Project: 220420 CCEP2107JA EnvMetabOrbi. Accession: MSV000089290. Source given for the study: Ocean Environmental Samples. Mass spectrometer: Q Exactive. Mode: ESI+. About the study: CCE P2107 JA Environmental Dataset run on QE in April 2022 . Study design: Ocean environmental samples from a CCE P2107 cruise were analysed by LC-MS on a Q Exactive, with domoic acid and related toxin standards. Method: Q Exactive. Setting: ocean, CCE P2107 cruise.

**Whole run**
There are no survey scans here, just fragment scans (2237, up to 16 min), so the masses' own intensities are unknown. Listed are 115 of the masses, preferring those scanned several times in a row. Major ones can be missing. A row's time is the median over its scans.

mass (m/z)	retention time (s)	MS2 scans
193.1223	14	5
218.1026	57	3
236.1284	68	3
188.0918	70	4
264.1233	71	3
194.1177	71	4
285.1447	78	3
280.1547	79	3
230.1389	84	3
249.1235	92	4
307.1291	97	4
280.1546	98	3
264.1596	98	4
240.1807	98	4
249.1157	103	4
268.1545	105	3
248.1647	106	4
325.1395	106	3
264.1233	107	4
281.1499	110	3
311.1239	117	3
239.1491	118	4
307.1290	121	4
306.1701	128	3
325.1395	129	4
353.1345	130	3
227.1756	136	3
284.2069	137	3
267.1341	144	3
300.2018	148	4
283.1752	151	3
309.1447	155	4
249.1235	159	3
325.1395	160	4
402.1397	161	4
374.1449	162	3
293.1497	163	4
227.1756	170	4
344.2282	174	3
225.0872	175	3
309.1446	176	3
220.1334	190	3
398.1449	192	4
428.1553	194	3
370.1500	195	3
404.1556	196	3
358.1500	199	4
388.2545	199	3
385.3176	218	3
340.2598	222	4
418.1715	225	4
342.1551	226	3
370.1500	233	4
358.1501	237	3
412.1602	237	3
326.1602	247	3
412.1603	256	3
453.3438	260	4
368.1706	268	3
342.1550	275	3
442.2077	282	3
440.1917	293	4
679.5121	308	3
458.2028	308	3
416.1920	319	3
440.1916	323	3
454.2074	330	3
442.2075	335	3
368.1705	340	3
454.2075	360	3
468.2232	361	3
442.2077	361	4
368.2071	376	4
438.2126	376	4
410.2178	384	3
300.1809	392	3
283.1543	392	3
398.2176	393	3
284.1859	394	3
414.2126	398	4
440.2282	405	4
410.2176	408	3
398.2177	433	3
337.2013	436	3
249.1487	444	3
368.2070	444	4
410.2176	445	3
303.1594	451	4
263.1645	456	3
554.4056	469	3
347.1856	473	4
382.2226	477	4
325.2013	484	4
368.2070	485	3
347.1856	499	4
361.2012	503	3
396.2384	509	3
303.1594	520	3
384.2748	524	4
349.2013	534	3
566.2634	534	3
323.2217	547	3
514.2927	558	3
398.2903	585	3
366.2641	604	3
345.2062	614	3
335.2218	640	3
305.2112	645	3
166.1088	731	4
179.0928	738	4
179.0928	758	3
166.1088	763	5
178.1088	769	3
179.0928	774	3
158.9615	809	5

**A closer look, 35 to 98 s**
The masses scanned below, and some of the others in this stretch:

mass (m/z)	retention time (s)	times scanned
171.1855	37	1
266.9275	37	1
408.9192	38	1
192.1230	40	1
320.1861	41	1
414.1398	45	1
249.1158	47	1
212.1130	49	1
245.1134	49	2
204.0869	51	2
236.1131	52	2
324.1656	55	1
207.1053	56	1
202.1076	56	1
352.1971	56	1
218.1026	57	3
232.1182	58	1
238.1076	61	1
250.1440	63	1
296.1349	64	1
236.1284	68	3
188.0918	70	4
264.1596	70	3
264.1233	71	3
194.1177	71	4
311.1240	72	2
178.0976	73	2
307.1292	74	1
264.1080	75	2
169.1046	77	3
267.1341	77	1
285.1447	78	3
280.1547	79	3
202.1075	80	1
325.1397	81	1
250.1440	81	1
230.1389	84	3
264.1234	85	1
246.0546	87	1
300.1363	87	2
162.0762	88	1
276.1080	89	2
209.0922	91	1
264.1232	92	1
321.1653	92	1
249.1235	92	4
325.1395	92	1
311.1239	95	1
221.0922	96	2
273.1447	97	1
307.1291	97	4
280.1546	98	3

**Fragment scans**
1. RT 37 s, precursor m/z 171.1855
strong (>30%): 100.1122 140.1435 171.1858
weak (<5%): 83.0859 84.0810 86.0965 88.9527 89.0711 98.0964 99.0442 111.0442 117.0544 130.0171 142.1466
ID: Ion C10H23N2+, likely [M+H]+ of C10H22N2; structure open.

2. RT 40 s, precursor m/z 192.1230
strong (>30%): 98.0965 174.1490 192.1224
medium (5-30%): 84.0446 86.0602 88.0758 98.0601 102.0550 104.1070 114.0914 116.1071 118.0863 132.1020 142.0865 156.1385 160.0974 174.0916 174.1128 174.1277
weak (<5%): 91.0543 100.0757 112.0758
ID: Fragment formulas: 160.0974 C7H14NO3+, 98.0965 C6H12N+. Ion C8H18NO4+, likely [M+H]+ of C8H17NO4; structure open.

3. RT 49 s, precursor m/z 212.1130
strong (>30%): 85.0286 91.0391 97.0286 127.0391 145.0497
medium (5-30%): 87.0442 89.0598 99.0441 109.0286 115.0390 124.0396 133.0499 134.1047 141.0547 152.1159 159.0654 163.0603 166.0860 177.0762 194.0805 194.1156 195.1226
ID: Ion C7H18NO6+, likely [M+NH4]+ of C7H14O6; structure open.

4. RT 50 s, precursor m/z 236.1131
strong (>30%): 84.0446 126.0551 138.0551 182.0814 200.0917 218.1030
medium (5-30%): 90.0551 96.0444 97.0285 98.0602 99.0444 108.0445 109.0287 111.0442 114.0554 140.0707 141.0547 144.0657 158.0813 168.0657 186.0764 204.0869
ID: Likely Methyl 2-acetamido-2-deoxy-glucopyranoside, COC1OC(CO)C(O)C(O)C1NC(C)=O or a close isomer (C9H17NO6, [M+H]+).

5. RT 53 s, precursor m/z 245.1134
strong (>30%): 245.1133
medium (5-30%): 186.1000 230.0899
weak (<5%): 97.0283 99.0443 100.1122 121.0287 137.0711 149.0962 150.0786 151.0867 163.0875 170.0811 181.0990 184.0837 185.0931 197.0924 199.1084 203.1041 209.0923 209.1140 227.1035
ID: Likely Palythine, COC1=C(NCC(=O)O)CC(O)(CO)CC1=N (C10H16N2O5, [M+H]+). Class: Carboxylic acids and derivatives.
Ranked candidates for C10H16N2O5 [M+H]+: Palythine, COC1=C(NCC(=O)O)CC(O)(CO)CC1=N: 0.78 | none of these: 0.22

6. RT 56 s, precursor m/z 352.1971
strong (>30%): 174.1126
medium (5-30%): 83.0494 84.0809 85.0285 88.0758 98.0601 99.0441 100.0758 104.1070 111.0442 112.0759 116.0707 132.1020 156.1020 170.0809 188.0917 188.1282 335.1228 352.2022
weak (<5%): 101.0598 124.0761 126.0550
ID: The ion is C15H30NO8+.

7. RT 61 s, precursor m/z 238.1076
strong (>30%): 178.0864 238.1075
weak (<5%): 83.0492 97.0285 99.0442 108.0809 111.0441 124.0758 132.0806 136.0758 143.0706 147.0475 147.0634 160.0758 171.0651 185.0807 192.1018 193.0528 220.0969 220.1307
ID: Ion C12H16NO4+, likely [M+H]+ of C12H15NO4; structure open.

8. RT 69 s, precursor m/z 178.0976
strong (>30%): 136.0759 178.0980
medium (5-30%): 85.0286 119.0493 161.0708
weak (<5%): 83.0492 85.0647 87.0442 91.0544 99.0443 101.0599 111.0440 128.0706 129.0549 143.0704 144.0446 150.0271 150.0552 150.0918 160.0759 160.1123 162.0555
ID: The ion is C9H12N3O+.

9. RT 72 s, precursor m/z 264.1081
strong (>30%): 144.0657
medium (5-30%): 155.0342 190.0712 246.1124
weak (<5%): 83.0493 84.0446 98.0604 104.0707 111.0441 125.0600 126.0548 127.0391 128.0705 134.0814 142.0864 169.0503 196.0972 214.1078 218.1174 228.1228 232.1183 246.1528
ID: Peaks explained: 190.0712 C7H12NO5+, 155.0342 C7H7O4+, 144.0657 C6H10NO3+. Ion C10H18NO7+, likely [M+H]+ of C10H17NO7; structure open.
Ranked candidates for C10H17NO7 [M+H]+: CC(O)C(NC(CCCC(=O)O)C(=O)O)C(=O)O: 0.10 | 2-acetamido-5-(2,3-dihydroxypropoxy)-5-oxopentanoic acid, CC(=O)NC(CCC(=O)OCC(O)CO)C(=O)O: 0.08 | none of these: 0.82

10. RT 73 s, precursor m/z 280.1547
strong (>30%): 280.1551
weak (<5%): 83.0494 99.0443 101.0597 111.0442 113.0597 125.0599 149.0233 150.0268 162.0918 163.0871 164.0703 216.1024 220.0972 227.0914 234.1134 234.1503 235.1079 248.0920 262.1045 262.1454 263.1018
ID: Ion formula probably C15H22NO4+.

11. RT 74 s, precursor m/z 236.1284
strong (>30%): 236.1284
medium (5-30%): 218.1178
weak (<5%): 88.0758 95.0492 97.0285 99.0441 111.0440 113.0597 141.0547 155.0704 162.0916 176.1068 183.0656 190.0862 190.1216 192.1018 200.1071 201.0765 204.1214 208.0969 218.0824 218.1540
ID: Ion C13H18NO3+, likely [M+H]+ of C13H17NO3; structure open.

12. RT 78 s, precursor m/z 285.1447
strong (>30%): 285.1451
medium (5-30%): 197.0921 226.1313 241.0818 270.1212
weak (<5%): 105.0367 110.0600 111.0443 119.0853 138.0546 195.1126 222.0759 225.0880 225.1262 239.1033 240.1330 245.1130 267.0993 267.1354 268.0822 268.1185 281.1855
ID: Fragment formulas: 241.0818 C10H13N2O5+, 197.0921 C9H13N2O3+. Ion C13H21N2O5+, likely [M+H]+ of C13H20N2O5; structure open. Class: Carboxylic acids and derivatives.
Ranked candidates for C13H20N2O5 [M+H]+: Palythene, CC=CNC1=C(OC)C(=NCC(=O)O)CC(O)(CO)C1: 0.48 | none of these: 0.52

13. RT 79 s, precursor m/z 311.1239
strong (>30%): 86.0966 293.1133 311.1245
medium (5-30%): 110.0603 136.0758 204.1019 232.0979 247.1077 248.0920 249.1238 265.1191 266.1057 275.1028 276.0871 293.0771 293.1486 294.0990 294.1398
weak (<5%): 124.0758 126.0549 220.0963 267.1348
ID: Ion C14H19N2O6+, likely [M+H]+ of C14H18N2O6; structure open.

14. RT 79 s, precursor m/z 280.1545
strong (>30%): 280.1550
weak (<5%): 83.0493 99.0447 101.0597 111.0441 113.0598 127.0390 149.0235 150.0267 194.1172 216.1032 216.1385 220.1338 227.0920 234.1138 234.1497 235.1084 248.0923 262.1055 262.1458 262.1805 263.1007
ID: Assigned product ions: 234.1497 C14H20NO2+, 220.1338 C13H18NO2+, 149.0235 C8H5O3+, 113.0598 C6H9O2+. Ion formula probably C15H22NO4+.

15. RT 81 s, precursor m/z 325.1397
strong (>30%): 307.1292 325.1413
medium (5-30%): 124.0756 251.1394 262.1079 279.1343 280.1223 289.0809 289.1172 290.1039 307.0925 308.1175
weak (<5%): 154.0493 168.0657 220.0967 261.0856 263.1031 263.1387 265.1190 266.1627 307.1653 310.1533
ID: Ion C15H21N2O6+, likely [M+H]+ of C15H20N2O6; structure open.

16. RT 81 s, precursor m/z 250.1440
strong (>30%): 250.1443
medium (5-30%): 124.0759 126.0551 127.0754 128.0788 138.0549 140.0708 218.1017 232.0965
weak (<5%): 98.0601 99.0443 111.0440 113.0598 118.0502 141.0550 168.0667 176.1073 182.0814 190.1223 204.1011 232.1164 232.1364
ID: Fragments: 127.0754 C7H11O2+, 126.0551 C6H8NO2+, 124.0759 C7H10NO+. Ion formula probably C14H20NO3+.

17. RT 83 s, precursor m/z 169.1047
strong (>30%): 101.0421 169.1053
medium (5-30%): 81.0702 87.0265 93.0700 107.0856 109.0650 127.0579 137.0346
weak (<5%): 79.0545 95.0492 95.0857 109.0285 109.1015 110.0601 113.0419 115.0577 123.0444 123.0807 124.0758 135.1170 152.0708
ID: The ion is C10H17S+.

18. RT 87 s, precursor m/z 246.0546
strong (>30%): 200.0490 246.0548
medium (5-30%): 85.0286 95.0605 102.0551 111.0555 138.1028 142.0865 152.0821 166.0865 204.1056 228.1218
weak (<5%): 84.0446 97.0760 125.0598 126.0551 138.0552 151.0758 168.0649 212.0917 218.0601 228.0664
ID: Fragments: 200.0490 C7H10N3O2S+, 138.1028 C7H12N3+, 95.0605 C5H7N2+, 85.0286 C4H5O2+. Ion formula probably C8H12N3O4S+.

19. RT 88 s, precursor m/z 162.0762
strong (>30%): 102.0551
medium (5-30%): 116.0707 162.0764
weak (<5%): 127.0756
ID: Assigned ions: 116.0707 C5H10NO2+, 102.0551 C4H8NO2+. Ion C6H12NO4+, likely [M+H]+ of C6H11NO4; structure open. Class: Carboxylic acids and derivatives.
Ranked candidates for C6H11NO4 [M+H]+: 3-(2-carboxyethylamino)propanoic acid, O=C(O)CCNCCC(=O)O: 0.09 | methyl glutamate, COC(=O)C(N)CCC(=O)O: 0.06 | 3-(methylamino)pentanedioic acid, CNC(CC(=O)O)CC(=O)O: 0.04 | none of these: 0.81

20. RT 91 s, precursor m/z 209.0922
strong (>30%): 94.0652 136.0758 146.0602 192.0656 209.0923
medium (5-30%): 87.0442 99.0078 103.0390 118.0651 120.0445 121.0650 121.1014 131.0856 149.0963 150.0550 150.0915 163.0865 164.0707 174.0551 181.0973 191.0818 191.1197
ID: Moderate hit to Kynurenine, Nc1ccccc1C(=O)CC(N)C(=O)O; C10H12N2O3 as [M+H]+. The formula is firmer than the structure.

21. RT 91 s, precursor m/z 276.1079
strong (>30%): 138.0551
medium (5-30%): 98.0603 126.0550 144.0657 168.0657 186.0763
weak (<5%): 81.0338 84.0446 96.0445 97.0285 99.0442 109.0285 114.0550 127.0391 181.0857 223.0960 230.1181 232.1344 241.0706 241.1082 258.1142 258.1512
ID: Fragment formulas: 144.0657 C6H10NO3+, 138.0551 C7H8NO2+, 126.0550 C6H8NO2+. The ion is C11H18NO7+.

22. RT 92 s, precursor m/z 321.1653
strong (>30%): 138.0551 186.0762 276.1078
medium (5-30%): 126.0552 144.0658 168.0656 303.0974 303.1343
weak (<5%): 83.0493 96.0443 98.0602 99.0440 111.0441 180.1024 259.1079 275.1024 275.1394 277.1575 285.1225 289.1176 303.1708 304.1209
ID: The ion is C13H25N2O7+. Class: Organooxygen compounds.

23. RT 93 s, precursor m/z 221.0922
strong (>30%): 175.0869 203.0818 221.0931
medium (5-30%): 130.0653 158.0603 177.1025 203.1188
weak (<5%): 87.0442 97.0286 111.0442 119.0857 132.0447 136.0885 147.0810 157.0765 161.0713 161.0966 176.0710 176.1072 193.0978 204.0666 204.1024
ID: Fragments: 203.0818 C11H11N2O2+, 177.1025 C10H13N2O+, 175.0869 C10H11N2O+, 158.0603 C10H8NO+. The ion is C11H13N2O3+.

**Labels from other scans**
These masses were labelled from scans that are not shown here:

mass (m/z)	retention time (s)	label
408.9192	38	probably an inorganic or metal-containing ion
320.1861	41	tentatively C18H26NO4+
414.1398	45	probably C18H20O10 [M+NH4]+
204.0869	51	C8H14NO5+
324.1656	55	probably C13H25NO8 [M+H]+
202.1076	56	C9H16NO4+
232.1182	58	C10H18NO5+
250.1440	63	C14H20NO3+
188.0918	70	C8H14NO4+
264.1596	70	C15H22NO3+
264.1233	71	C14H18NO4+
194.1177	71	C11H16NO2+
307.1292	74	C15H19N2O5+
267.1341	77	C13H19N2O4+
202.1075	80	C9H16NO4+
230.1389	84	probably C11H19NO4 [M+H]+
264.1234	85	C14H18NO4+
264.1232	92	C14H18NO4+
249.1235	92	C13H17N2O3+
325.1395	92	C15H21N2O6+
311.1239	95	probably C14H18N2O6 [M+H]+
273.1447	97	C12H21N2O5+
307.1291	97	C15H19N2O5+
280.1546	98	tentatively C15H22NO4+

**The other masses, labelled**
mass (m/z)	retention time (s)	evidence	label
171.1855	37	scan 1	probably C10H22N2 [M+H]+
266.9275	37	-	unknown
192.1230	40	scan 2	probably C8H17NO4 [M+H]+
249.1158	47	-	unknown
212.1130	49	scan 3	probably C7H14O6 [M+NH4]+
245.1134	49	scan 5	likely Palythine, C10H16N2O5 [M+H]+
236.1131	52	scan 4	likely Methyl 2-acetamido-2-deoxy-glucopyranoside or an isomer, C9H17NO6 [M+H]+
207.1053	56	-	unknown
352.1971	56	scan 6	C15H30NO8+
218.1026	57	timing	probably [M+H-H2O]+ of the molecule that gives 236.1131 (likely Methyl 2-acetamido-2-deoxy-glucopyranoside or an isomer)
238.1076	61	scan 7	probably C12H15NO4 [M+H]+
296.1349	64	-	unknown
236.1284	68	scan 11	probably C13H17NO3 [M+H]+
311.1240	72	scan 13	probably C14H18N2O6 [M+H]+
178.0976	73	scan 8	C9H12N3O+
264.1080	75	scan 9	probably C10H17NO7 [M+H]+
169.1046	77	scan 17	C10H17S+
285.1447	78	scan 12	probably C13H20N2O5 [M+H]+
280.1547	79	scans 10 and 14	tentatively C15H22NO4+
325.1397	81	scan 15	probably C15H20N2O6 [M+H]+
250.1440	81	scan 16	tentatively C14H20NO3+
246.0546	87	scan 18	tentatively C8H12N3O4S+
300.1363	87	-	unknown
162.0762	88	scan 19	probably C6H11NO4 [M+H]+
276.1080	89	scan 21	C11H18NO7+
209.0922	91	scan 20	tentatively Kynurenine or an isomer, C10H12N2O3 [M+H]+
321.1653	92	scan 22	C13H25N2O7+
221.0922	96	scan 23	C11H13N2O3+

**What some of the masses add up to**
- At 52 s, 2 masses probably come from one molecule, likely Methyl 2-acetamido-2-deoxy-glucopyranoside or an isomer (C9H17NO6): 236.1131 [M+H]+ and 218.1026 [M+H-H2O]+.